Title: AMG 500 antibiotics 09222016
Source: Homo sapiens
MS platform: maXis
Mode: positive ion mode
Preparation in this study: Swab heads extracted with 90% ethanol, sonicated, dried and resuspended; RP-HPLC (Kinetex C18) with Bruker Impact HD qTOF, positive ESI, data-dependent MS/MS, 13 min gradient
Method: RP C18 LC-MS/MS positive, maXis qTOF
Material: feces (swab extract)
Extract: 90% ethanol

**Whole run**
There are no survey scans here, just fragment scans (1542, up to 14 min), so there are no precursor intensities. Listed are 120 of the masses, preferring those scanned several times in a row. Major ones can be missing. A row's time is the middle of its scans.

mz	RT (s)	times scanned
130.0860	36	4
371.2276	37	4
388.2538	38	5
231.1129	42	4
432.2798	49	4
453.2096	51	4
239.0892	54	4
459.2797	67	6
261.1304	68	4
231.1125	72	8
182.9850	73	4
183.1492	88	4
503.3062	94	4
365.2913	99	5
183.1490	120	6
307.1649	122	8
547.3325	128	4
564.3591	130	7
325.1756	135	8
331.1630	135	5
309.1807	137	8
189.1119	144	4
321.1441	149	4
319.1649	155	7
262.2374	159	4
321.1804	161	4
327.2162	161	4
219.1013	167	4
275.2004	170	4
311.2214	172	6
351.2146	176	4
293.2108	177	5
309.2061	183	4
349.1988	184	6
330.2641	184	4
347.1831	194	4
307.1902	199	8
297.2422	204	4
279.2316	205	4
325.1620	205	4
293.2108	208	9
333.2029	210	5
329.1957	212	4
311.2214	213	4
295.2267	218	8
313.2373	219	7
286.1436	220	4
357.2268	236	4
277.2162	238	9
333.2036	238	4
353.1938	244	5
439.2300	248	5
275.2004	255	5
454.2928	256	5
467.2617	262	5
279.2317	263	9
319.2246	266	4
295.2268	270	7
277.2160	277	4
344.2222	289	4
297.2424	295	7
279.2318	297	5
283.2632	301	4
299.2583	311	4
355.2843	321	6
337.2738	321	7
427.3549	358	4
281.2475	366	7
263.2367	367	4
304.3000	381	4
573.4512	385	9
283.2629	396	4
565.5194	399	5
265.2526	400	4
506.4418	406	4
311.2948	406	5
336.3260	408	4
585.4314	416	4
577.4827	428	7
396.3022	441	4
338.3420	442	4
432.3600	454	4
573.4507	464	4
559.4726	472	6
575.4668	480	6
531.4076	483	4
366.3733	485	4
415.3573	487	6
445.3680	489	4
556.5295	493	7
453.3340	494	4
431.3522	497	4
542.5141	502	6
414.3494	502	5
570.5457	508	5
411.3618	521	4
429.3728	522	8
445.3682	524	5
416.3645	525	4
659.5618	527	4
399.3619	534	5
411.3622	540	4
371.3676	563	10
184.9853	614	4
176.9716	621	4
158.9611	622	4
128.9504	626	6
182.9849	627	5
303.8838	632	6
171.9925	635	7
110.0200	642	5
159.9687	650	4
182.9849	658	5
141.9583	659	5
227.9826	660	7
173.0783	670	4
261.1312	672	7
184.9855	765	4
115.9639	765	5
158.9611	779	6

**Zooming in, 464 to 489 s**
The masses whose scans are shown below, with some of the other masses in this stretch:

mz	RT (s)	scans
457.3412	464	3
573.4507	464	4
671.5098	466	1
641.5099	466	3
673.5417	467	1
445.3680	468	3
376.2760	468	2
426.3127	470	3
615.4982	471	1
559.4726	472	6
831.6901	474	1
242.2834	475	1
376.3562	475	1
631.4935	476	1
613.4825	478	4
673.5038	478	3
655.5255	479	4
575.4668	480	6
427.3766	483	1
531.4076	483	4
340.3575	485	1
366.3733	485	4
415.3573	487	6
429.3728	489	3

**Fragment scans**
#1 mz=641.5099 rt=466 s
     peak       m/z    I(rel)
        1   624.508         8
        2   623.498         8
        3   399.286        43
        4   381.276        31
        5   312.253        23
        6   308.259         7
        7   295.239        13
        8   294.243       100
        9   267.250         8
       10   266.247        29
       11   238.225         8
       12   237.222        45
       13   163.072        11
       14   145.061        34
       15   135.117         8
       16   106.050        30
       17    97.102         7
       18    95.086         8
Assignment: Likely formula C36H68N2O7 ([M+H]+, ion C36H69N2O7+). Estimated probability 0.98. Likely class: Carboxylic acids and derivatives.
Chance of each structure for C36H68N2O7 [M+H]+:
- 0.21 Topostin D (D640), CCCCCCCCCCCCCC(CC(=O)NCC(=O)NC(CO)C(=O)O)OC(=O)CCCCCCCCCCCC(C)C
- 0.20 CC(C)CCCCCCCCCCCC(=O)OC(CCCCCCCCCCC(C)C)CC(=O)NCC(=O)NC(CO)C(=O)O
- 0.13 NAGlySer 15:0/16:0, CCCCCCCCCCCCCCC(=O)OC(CCCCCCCC)CCCCCCC(=O)NCC(=O)NC(CO)C(=O)O
- 0.46 none of these

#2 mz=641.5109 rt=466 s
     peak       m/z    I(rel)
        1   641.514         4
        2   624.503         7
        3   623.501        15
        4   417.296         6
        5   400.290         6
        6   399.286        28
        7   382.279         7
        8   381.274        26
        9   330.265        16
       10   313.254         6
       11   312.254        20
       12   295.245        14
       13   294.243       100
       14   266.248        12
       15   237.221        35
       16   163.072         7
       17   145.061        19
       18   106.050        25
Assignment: Mass differences fit H2O to 623.501. Likely formula C36H68N2O7 ([M+H]+, ion C36H69N2O7+). Estimated probability 0.99. Likely class: Carboxylic acids and derivatives.
Chance of each structure for C36H68N2O7 [M+H]+:
- 0.14 Topostin D (D640), CCCCCCCCCCCCCC(CC(=O)NCC(=O)NC(CO)C(=O)O)OC(=O)CCCCCCCCCCCC(C)C
- 0.14 CC(C)CCCCCCCCCCCC(=O)OC(CCCCCCCCCCC(C)C)CC(=O)NCC(=O)NC(CO)C(=O)O
- 0.04 NAGlySer 15:0/16:0, CCCCCCCCCCCCCCC(=O)OC(CCCCCCCC)CCCCCCC(=O)NCC(=O)NC(CO)C(=O)O
- 0.68 none of these

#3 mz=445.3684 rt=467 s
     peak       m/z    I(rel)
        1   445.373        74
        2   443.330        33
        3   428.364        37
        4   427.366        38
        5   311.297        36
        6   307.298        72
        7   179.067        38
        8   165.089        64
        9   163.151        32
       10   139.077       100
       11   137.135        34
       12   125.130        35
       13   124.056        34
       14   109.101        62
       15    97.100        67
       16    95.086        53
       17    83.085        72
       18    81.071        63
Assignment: Small ions: 109.101 C8H13+, 95.086 C7H11+, 83.085 C6H11+.

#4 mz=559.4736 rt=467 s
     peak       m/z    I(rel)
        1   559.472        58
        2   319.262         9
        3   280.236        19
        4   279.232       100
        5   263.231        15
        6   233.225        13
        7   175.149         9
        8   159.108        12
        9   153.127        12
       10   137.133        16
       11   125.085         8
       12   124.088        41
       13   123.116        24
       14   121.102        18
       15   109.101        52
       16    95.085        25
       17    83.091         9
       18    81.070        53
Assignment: Ion formula probably C36H63O4+. This scan alone may not settle the call. Estimated probability 0.89.

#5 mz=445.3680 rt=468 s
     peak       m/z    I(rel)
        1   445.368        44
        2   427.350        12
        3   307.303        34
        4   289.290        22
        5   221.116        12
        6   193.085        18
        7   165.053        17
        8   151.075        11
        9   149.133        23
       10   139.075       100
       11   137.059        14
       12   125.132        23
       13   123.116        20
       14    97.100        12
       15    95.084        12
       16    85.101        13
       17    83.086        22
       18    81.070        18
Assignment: Ion formula probably C29H49O3+. Estimated probability 0.69.

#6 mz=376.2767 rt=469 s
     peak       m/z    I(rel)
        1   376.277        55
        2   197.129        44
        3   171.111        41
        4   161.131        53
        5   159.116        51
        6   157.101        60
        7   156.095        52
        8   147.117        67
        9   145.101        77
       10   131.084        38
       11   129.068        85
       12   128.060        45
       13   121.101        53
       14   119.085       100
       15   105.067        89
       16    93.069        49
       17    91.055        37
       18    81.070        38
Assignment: Small ions: 157.101 C12H13+, 145.101 C11H13+, 121.101 C9H13+, 119.085 C9H11+, 93.069 C7H9+.

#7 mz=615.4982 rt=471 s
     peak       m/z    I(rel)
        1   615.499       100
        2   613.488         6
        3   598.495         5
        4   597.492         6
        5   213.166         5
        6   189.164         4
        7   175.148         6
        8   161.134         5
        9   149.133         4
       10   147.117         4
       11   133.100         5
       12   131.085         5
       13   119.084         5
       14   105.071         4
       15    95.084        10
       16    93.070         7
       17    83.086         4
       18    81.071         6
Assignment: Ion formula probably C39H67O5+. Estimated probability 0.89.

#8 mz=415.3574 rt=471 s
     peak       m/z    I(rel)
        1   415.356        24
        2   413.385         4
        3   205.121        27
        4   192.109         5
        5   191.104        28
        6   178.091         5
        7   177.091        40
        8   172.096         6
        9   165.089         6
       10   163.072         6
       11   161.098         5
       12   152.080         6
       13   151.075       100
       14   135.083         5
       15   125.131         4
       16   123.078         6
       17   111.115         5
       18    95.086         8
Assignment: Ion formula probably C28H47O2+. This scan alone may not settle the call. Estimated probability 0.85.
Chance of each structure for C28H46O2 [M+H]+:
- 0.12 CC(=CCCC1(C)CCc2cc(O)c(C)c(C)c2O1)CCCC(C)CCCC(C)C
- 0.10 CC(C)=CCCC(C)CCCC(C)CCCC1(C)CCc2cc(O)c(C)c(C)c2O1
- 0.07 CC(=CCCC(C)CCCC1(C)CCc2cc(O)c(C)c(C)c2O1)CCCC(C)C
- 0.07 CC(=CCCC1(C)CCc2c(C)c(O)cc(C)c2O1)CCCC(C)CCCC(C)C
- 0.05 CC(C)=CCCC(C)CCCC(C)CCCC1(C)CCc2c(C)c(O)cc(C)c2O1
- 0.59 none of these

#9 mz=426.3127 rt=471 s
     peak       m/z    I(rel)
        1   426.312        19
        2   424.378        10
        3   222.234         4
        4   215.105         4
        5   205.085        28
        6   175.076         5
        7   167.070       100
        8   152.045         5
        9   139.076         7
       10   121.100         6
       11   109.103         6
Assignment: Small ions: 152.045 C6H6N3O2+, 139.076 C8H11O2+.

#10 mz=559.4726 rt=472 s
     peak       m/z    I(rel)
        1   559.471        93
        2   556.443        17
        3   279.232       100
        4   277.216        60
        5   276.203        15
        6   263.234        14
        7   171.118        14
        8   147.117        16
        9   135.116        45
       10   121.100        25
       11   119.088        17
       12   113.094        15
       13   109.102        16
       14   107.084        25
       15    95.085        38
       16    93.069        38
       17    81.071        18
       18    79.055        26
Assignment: Ion formula probably C36H63O4+. Estimated probability 0.63.

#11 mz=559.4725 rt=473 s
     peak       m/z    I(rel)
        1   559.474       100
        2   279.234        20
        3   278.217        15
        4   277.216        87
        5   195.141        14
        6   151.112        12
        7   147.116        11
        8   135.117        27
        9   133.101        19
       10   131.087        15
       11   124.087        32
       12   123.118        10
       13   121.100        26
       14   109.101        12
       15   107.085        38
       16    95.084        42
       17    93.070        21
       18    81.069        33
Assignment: Ion formula probably C36H63O4+. Estimated probability 0.63.

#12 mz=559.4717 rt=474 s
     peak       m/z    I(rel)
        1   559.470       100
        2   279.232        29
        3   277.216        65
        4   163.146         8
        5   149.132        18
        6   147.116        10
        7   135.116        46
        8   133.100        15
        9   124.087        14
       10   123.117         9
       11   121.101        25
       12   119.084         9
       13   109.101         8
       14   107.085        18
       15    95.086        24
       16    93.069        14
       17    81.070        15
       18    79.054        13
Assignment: Ion formula probably C36H63O4+. Estimated probability 0.63.

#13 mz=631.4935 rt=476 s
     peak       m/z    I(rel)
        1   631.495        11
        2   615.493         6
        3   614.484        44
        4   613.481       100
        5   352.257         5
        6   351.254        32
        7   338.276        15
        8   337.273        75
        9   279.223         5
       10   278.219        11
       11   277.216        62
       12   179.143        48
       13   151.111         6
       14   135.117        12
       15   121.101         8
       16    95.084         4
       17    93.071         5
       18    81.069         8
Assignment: Mass differences fit H2O to 613.481. Ion formula probably C39H67O6+.

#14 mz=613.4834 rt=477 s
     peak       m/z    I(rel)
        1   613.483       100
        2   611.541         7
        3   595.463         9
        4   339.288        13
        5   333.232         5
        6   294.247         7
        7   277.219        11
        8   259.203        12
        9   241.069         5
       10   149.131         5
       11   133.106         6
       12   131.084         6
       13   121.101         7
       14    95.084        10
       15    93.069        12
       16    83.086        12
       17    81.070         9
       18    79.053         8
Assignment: Ion formula probably C39H65O5+.

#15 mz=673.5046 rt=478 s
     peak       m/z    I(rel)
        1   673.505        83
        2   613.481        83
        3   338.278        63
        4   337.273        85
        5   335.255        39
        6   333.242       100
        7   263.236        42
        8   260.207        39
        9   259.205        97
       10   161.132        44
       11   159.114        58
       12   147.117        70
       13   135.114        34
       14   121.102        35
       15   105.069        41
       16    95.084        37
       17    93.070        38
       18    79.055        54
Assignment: Mass differences fit C2H4O2 to 613.481. Ion formula probably C41H69O7+.

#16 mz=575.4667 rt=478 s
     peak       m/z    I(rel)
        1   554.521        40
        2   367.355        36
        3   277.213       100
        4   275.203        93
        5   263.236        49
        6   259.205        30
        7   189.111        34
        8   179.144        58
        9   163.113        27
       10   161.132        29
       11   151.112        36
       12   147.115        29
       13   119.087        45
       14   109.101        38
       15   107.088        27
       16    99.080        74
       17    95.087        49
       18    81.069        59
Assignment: Ion formula probably C36H63O5+.

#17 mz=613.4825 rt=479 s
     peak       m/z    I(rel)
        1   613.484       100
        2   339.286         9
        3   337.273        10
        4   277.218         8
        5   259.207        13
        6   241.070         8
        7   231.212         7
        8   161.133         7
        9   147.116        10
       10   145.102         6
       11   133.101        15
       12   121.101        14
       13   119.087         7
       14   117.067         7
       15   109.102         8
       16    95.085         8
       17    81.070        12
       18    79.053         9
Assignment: Likely formula C39H64O5 ([M+H]+, ion C39H65O5+).

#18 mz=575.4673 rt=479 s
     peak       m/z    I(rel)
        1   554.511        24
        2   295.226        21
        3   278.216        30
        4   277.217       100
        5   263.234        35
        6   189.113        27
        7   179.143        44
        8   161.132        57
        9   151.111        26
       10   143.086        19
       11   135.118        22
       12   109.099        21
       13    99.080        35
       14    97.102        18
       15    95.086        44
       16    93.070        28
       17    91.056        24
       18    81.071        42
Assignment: Small ions: 161.132 C12H17+, 95.086 C7H11+, 93.070 C7H9+.

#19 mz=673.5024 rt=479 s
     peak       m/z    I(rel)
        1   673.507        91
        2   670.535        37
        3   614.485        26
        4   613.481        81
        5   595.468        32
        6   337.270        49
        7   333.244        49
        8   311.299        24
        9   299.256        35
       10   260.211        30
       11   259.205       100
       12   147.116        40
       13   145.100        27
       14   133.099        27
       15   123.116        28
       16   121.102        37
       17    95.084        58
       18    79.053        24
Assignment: Mass differences fit C2H4O2 to 613.481. Small ions: 147.116 C11H15+, 145.100 C11H13+, 123.116 C9H15+, 79.053 C6H7+.

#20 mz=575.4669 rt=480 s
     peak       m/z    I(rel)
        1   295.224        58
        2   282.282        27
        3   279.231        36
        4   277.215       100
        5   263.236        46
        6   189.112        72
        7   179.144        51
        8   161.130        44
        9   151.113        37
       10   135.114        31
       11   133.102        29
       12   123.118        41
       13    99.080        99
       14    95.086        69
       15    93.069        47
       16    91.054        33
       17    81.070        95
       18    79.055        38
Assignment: Small ions: 99.080 C6H11O+, 95.086 C7H11+, 93.069 C7H9+, 81.070 C6H9+, 79.055 C6H7+.

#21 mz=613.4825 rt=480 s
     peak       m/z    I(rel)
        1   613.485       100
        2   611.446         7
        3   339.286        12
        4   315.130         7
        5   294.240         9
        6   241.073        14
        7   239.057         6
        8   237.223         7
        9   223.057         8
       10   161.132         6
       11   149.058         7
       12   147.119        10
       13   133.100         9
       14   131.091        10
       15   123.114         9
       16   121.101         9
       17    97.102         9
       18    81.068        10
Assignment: The ion is C39H65O5+. This scan alone may not settle the call.

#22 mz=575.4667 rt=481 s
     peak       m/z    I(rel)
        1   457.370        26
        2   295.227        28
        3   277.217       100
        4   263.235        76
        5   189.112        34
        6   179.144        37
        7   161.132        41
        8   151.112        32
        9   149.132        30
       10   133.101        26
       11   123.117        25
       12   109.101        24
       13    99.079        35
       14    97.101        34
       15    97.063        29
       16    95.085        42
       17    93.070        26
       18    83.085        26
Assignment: Ion formula probably C36H63O5+. Estimated probability 0.70.

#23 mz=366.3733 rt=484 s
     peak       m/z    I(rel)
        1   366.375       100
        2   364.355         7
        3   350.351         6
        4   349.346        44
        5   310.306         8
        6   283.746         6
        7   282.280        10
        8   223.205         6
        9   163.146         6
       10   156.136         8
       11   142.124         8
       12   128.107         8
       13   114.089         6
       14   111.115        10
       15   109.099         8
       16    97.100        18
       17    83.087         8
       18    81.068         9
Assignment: Mass differences fit NH3 to 349.346. Small ions: 128.107 C7H14NO+.

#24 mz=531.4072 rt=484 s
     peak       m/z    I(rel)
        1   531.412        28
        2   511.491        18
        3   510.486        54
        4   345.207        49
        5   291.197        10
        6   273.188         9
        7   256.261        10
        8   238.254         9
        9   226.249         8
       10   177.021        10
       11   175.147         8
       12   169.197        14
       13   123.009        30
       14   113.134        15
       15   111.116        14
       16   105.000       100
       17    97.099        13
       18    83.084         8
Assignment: The ion is C30H59O5S+. This scan alone may not settle the call.

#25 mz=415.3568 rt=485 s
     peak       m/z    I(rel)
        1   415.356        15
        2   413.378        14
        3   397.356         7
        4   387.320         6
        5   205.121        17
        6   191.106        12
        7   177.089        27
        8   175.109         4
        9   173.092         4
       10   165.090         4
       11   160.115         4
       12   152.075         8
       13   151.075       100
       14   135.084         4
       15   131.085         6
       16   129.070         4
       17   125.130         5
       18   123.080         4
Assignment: Ion formula probably C28H47O2+. This scan alone may not settle the call. Estimated probability 0.78.
Chance of each structure for C28H46O2 [M+H]+:
- 0.10 dehydro-gamma-tocopherol, Cc1c(O)cc2c(c1C)OC(C)(CCCC(C)CCCC(C)CCCC(C)C)C=C2
- 0.08 CC(=CCCC1(C)CCc2cc(O)c(C)c(C)c2O1)CCCC(C)CCCC(C)C
- 0.08 CC(=CCCC(C)CCCC1(C)CCc2cc(O)c(C)c(C)c2O1)CCCC(C)C
- 0.07 CC(C)=CCCC(C)CCCC(C)CCCC1(C)CCc2cc(O)c(C)c(C)c2O1
- 0.05 CC(=CCCC(C)CCCC1(C)CCc2c(C)c(O)cc(C)c2O1)CCCC(C)C
- 0.62 none of these

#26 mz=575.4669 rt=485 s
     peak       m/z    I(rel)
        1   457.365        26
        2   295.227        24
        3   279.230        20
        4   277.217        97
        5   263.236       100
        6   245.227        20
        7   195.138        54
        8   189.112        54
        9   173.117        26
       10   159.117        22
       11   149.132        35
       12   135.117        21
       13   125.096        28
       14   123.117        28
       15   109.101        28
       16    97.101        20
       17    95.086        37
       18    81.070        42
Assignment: Ion formula probably C36H63O5+. Estimated probability 0.70.

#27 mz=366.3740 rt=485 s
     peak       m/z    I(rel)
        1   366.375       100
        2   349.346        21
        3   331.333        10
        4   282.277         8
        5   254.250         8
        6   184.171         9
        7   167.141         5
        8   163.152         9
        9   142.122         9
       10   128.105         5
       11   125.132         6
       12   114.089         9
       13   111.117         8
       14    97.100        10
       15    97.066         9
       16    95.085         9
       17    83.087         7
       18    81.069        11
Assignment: Mass differences fit NH3 to 349.346. Small ions: 142.122 C8H16NO+, 111.117 C8H15+, 97.100 C7H13+, 95.085 C7H11+, 81.069 C6H9+. Tentative formulas, best first: C24H48NO+, score 0.61. The first would be C24H47NO as [M+H]+.

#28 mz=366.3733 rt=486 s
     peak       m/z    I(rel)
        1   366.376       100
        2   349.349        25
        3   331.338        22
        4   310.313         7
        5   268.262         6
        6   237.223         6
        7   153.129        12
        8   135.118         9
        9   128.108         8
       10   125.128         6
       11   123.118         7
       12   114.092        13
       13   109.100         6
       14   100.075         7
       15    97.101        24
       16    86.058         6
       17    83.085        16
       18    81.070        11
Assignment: Small ions: 97.101 C7H13+, 83.085 C6H11+, 81.070 C6H9+.

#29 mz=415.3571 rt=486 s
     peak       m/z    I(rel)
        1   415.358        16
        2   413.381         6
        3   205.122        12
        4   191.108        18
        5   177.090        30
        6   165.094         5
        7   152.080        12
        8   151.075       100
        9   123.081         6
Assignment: Ion formula probably C28H47O2+. Estimated probability 0.87.
Chance of each structure for C28H46O2 [M+H]+:
- 0.28 CC(C)=CCCC(C)CCCC(C)CCCC1(C)CCc2cc(O)c(C)c(C)c2O1
- 0.13 CC(C)=CCCC(C)CCCC(C)CCCC1(C)CCc2c(C)c(O)cc(C)c2O1
- 0.59 none of these

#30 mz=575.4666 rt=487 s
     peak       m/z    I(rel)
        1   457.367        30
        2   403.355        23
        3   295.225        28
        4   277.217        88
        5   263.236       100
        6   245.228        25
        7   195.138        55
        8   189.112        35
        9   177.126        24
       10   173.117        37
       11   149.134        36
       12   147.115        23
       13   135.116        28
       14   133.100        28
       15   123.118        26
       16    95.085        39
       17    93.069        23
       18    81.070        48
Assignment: Ion formula probably C36H63O5+. Estimated probability 0.70.

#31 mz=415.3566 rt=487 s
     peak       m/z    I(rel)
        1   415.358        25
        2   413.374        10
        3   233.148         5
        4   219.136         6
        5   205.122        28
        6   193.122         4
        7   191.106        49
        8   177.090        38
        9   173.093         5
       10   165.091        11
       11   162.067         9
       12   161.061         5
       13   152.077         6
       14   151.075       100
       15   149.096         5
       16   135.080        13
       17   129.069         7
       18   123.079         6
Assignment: The ion is C28H47O2+. Estimated probability 0.99.
Chance of each structure for C28H46O2 [M+H]+:
- 0.15 CC(C)=CCCC(C)CCCC(C)CCCC1(C)CCc2cc(O)c(C)c(C)c2O1
- 0.07 CC(C)=CCCC(C)CCCC(C)CCCC1(C)CCc2c(C)c(O)cc(C)c2O1
- 0.78 none of these

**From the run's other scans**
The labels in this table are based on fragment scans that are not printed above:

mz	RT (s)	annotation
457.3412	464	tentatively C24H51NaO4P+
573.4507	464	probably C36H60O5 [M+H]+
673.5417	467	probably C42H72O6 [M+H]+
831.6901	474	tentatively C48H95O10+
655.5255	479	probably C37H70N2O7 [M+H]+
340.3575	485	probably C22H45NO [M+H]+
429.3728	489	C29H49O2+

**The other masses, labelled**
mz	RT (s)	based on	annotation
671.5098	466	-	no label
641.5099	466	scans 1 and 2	probably C36H68N2O7 [M+H]+
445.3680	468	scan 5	tentatively C29H49O3+
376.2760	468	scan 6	no label
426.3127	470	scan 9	no label
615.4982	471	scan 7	tentatively C39H67O5+
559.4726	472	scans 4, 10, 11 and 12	tentatively C36H63O4+
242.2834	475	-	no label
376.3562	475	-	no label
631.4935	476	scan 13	tentatively C39H67O6+
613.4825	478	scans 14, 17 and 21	probably C39H64O5 [M+H]+
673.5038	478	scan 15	tentatively C41H69O7+
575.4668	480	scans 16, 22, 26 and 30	tentatively C36H63O5+
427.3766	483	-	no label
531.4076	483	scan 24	probably C30H59O5S+
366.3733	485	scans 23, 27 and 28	no label
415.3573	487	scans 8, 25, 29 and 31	tentatively C28H47O2+